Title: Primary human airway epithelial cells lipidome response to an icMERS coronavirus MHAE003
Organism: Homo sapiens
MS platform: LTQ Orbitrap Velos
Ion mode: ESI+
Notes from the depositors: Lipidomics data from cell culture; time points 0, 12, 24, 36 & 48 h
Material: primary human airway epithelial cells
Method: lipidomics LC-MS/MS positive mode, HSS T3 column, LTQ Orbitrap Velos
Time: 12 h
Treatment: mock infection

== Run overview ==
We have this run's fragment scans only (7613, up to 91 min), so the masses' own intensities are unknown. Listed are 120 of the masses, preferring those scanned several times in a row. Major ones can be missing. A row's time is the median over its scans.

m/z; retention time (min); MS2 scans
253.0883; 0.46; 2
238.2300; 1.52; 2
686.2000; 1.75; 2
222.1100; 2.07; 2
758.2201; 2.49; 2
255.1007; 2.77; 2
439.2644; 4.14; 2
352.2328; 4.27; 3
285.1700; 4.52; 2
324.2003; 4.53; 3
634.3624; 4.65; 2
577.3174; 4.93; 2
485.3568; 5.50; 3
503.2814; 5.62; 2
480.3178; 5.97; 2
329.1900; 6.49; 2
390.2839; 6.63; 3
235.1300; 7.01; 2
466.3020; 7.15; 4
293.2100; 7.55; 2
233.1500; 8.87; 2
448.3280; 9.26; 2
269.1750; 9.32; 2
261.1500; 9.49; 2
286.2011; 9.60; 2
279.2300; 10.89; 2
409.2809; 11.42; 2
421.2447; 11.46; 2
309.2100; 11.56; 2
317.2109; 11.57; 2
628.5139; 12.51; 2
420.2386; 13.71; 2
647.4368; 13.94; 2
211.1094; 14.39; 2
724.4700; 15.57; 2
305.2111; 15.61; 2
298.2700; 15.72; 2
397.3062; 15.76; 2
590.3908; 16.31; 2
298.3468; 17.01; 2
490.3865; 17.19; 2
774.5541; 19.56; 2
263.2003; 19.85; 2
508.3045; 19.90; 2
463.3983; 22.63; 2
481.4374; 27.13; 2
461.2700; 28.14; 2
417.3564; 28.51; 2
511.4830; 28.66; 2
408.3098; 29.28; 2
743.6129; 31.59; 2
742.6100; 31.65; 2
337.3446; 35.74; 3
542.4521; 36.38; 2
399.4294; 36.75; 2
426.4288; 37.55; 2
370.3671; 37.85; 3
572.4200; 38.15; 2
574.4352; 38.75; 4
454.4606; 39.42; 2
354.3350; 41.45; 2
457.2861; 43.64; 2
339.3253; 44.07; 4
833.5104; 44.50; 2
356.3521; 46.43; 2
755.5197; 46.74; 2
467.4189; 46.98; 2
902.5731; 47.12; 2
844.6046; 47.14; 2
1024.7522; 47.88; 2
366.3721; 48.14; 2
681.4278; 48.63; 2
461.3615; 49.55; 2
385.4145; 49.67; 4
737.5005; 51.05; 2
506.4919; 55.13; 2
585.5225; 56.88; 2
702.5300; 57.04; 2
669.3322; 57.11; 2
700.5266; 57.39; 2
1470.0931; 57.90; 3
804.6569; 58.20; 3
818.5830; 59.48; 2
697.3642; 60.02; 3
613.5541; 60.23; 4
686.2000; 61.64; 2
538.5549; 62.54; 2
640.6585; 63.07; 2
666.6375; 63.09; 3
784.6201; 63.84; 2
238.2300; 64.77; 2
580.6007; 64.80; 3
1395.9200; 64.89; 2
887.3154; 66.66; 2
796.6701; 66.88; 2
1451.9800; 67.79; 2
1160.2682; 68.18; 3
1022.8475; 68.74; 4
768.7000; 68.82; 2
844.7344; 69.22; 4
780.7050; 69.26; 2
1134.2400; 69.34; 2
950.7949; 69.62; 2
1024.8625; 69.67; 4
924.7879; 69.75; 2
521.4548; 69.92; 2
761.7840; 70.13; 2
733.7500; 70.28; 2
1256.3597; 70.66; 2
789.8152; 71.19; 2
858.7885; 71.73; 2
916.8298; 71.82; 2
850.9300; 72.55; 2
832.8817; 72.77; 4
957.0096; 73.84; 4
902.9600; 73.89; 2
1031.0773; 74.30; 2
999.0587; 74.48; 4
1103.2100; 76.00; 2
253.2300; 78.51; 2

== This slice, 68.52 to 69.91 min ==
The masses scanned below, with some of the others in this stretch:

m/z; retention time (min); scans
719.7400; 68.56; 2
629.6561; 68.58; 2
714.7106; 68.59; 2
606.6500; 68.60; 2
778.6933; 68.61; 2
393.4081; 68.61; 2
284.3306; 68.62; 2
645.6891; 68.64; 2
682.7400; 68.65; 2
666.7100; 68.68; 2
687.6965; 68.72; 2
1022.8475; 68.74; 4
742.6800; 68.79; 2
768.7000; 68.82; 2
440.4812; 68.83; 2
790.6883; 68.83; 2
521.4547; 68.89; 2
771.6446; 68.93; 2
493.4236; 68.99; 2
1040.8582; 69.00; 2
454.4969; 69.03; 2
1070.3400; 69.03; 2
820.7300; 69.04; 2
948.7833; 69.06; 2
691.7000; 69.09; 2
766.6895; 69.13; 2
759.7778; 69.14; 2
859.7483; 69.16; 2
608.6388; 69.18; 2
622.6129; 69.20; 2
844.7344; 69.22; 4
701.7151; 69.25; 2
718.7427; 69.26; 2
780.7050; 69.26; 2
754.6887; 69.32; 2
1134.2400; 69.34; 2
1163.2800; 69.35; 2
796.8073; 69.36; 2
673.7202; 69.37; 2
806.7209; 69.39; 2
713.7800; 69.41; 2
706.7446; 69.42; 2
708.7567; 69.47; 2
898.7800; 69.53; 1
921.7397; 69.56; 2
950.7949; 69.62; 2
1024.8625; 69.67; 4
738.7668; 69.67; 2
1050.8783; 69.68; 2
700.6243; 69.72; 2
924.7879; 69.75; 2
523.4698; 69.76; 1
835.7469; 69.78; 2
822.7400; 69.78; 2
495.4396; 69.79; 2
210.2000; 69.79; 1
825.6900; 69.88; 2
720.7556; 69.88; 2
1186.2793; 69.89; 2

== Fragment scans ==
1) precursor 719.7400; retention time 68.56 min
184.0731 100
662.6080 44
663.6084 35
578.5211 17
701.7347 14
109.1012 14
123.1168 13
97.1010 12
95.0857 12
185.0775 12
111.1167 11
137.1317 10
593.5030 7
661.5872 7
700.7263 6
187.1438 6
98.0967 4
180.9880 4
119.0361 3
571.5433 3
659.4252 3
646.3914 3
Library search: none. Formula: undetermined. Losses from the precursor: H2O to 701.7347. Small ions: 123.1168 C9H15+, 111.1167 C8H15+, 109.1012 C8H13+, 97.1010 C7H13+, 95.0857 C7H11+.

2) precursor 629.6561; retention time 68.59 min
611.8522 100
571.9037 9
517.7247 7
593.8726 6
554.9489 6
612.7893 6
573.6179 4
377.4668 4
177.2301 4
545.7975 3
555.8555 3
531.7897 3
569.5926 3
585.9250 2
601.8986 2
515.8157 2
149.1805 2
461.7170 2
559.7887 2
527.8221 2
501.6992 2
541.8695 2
Ion formula probably C44H85O+. This scan alone may not settle the call.

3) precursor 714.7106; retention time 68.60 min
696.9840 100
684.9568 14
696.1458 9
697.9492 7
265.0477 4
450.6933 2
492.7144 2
Ion formula C48H92NO2+; adduct and structure open. This scan alone may not settle the call. Some main peaks are unassigned, so the spectrum may be mixed.

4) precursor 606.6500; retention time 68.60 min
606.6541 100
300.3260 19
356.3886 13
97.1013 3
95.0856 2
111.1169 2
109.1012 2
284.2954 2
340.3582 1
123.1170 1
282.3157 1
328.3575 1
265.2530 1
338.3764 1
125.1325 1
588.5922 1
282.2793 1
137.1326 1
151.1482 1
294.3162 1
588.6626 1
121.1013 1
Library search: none. Formula candidates: C41H84NO+, score 0.12. Small ions: 123.1170 C9H15+, 111.1169 C8H15+, 109.1012 C8H13+, 97.1013 C7H13+, 95.0856 C7H11+.

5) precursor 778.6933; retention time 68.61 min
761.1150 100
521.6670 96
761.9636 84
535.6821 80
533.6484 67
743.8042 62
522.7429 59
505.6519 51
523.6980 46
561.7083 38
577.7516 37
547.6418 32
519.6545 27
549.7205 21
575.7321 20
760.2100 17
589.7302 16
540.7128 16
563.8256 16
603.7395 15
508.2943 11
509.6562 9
Ion formula probably C48H92NO6+. This scan alone may not settle the call.

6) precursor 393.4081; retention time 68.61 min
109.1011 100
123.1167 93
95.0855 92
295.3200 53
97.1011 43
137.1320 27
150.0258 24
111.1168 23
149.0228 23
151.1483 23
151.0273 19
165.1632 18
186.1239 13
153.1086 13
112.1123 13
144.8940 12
C27H53O+; most likely C27H52O as [M+H]+. No structure assigned. (p = 0.82).
Possible structures for C27H52O [M+H]+ (probability):
- heptacos-18-en-2-one, CCCCCCCCC=CCCCCCCCCCCCCCCCC(C)=O, p=9%
- CCCCCCCCC=CCCCCCCCCCCCC(=O)CCCCC (in silico), p=4%
- heptacos-18-en-10-one, CCCCCCCCC=CCCCCCCCC(=O)CCCCCCCCC, p=3%
- CCCCCCCCC=CCCCCCCCCCCCCCC(=O)CCC (in silico), p=3%
- other, p=81%

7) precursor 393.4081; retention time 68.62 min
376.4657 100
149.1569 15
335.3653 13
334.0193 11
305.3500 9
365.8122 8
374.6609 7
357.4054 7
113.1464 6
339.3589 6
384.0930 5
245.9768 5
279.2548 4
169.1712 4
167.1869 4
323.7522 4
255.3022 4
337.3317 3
Ion formula C27H53O+; adduct and structure open. This scan alone may not settle the call. Some main peaks are unassigned, so the spectrum may be mixed.

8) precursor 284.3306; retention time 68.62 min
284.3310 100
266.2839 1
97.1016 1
Ion formula probably C19H42N+. This scan alone may not settle the call.

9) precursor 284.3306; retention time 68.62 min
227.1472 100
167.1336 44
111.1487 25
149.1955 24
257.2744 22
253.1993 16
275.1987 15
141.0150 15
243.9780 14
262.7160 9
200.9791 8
Ion formula probably C19H42N+. Some main peaks are unassigned, so the spectrum may be mixed.

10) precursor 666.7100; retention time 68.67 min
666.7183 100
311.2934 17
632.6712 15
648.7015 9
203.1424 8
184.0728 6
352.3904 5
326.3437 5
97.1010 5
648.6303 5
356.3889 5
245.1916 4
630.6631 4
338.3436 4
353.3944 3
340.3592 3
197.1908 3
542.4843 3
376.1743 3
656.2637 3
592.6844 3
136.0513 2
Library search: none. Formula: undetermined. Losses from the precursor: H2O to 648.7015. Small ions: 97.1010 C7H13+.

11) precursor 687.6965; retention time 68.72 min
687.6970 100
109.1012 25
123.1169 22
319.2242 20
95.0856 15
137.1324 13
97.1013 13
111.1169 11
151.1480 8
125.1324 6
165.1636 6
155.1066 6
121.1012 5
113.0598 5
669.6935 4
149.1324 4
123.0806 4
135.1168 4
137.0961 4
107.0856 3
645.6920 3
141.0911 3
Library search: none. Formula: undetermined. Small ions: 137.1324 C10H17+, 123.1169 C9H15+, 109.1012 C8H13+, 97.1013 C7H13+, 95.0856 C7H11+.

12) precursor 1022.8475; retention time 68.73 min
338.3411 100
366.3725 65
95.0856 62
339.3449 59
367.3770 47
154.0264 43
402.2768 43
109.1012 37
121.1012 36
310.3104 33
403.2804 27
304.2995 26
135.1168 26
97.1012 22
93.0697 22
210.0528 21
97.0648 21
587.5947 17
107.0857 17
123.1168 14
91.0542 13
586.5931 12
Ion formula probably C68H112NO5+. This ion alone may not settle the call. (p = 0.52)

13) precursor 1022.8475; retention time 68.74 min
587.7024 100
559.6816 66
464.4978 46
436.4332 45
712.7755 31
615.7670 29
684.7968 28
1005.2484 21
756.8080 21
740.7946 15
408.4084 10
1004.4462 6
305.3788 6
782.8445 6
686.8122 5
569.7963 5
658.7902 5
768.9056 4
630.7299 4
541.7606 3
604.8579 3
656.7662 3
Ion formula probably C68H112NO5+. This ion alone may not settle the call.

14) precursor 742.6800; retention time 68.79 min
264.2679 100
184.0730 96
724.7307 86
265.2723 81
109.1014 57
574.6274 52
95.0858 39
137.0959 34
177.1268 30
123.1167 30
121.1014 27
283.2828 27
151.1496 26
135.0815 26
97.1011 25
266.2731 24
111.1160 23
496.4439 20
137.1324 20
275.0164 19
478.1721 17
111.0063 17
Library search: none. Formula: undetermined. Small ions: 135.0815 C9H11O+, 123.1167 C9H15+, 121.1014 C9H13+, 109.1014 C8H13+, 95.0858 C7H11+.

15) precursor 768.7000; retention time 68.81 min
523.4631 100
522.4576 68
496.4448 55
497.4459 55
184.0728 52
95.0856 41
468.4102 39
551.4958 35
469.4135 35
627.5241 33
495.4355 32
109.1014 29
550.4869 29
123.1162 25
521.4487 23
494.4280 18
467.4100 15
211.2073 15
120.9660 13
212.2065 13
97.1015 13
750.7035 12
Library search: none. Formula: undetermined. Small ions: 109.1014 C8H13+, 97.1015 C7H13+, 95.0856 C7H11+.

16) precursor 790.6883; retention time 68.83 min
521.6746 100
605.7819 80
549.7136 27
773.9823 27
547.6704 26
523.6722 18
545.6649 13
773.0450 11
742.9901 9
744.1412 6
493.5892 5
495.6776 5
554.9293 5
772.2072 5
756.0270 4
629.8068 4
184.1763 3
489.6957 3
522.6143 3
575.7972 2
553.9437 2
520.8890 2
Ion formula C49H92NO6+; adduct and structure open. This scan alone may not settle the call. Some main peaks are unassigned, so the spectrum may be mixed.

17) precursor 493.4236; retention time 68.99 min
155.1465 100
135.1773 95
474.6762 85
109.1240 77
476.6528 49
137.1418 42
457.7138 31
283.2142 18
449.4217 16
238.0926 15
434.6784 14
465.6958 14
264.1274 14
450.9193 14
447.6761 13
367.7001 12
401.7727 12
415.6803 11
Ion formula C31H57O4+; adduct and structure open. This scan alone may not settle the call.

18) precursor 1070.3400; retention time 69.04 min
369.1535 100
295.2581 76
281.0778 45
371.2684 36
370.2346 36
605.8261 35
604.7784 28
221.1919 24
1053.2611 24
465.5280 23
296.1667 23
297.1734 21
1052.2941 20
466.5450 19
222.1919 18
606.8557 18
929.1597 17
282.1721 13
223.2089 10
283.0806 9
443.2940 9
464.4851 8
Likely siloxane background ion. This scan alone may not settle the call. (p = 0.93)

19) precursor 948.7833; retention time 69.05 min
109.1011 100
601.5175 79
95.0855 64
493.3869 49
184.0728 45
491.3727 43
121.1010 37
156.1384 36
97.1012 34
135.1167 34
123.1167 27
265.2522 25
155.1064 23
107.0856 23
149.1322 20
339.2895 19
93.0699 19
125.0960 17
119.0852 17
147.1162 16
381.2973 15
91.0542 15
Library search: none. Formula: undetermined. Small ions: 135.1167 C10H15+, 121.1010 C9H13+, 109.1011 C8H13+, 97.1012 C7H13+, 95.0855 C7H11+.

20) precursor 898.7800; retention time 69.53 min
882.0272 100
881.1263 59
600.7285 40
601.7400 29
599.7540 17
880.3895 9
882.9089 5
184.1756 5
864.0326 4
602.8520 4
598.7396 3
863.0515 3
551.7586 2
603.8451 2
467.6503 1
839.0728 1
Ion formula C57H104NO6+; adduct and structure open. This scan alone may not settle the call. Some main peaks are unassigned, so the spectrum may be mixed.

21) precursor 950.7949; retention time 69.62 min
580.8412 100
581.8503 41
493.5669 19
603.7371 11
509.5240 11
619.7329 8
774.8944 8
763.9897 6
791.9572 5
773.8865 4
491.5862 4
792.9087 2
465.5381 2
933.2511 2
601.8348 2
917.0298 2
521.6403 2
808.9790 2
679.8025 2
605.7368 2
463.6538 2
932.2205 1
Ion formula probably C57H108NO9+. This scan alone may not settle the call. Some main peaks are unassigned, so the spectrum may be mixed.

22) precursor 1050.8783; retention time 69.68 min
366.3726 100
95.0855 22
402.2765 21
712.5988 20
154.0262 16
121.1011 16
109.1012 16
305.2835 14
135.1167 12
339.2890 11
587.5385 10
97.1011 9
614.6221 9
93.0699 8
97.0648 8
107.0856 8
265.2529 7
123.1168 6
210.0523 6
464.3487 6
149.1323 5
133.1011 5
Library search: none. Formula: undetermined. Small ions: 135.1167 C10H15+, 121.1011 C9H13+, 109.1012 C8H13+, 97.1011 C7H13+, 95.0855 C7H11+.

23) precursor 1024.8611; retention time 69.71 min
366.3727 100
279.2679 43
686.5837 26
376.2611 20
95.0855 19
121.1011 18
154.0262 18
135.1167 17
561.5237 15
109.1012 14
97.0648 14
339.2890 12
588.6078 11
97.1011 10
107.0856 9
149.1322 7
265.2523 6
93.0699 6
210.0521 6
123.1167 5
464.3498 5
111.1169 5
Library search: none. Formula: undetermined. Small ions: 135.1167 C10H15+, 121.1011 C9H13+, 109.1012 C8H13+, 97.1011 C7H13+, 95.0855 C7H11+.

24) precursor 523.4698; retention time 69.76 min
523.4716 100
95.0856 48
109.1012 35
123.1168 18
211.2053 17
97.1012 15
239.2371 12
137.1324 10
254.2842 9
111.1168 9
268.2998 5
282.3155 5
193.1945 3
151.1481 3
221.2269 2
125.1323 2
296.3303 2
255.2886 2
Assigned product ions: 123.1168 C9H15+, 109.1012 C8H13+, 95.0856 C7H11+. Ion formula probably C33H63O4+.

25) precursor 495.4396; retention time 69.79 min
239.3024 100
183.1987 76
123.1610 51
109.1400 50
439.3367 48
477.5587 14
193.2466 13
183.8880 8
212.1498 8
Ion formula C31H59O4+; adduct and structure open. This scan alone may not settle the call.

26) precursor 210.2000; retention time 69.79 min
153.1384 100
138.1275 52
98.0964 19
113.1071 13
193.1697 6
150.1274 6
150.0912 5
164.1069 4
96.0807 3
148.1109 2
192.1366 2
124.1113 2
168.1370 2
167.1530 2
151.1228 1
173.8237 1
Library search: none. Formula: undetermined.

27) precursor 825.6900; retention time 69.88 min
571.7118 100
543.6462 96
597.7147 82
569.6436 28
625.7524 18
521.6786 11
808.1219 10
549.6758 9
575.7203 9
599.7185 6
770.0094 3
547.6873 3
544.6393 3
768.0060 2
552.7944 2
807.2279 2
Ion formula C51H94NaO6+; adduct and structure open. This scan alone may not settle the call.

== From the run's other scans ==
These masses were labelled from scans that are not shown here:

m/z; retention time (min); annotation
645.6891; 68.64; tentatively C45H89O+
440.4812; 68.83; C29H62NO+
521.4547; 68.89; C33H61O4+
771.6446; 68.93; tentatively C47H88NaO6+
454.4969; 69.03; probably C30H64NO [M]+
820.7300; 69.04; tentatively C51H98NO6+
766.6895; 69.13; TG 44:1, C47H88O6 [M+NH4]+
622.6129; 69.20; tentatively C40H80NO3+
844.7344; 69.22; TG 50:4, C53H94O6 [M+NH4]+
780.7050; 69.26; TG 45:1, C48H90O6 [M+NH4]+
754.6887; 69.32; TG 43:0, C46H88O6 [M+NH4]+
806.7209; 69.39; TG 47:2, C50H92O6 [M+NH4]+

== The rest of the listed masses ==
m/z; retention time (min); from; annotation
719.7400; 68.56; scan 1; unknown
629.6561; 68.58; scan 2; tentatively C44H85O+
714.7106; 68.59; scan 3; probably C48H92NO2+ (the spectrum may be mixed)
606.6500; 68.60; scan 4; unknown
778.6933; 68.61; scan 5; tentatively C48H92NO6+
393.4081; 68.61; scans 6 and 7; probably C27H52O [M+H]+
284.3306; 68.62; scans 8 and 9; tentatively C19H42N+
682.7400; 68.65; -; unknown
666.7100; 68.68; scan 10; unknown
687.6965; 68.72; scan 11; unknown
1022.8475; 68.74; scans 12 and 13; tentatively C68H112NO5+
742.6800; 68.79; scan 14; unknown
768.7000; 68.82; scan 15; unknown
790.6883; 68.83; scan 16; probably C49H92NO6+ (the spectrum may be mixed)
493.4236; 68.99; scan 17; probably C31H57O4+
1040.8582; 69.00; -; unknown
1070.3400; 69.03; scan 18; probably a siloxane background ion
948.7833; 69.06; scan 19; unknown
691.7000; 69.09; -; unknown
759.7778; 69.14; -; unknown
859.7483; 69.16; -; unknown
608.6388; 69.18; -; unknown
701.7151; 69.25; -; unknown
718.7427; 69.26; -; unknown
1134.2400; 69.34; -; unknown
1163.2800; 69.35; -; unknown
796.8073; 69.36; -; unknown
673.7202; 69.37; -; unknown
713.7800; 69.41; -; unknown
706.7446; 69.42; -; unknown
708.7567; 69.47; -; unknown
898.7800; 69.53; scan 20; probably C57H104NO6+ (the spectrum may be mixed)
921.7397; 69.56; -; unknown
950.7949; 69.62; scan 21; tentatively C57H108NO9+ (the spectrum may be mixed)
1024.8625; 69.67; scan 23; unknown
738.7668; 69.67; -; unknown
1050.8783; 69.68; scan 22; unknown
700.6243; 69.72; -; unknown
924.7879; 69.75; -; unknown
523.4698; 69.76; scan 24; tentatively C33H63O4+
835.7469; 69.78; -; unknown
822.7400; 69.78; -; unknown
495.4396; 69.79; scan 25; probably C31H59O4+
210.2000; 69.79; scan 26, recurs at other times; unknown (perhaps background, or a peak's tail)
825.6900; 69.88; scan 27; probably C51H94NaO6+
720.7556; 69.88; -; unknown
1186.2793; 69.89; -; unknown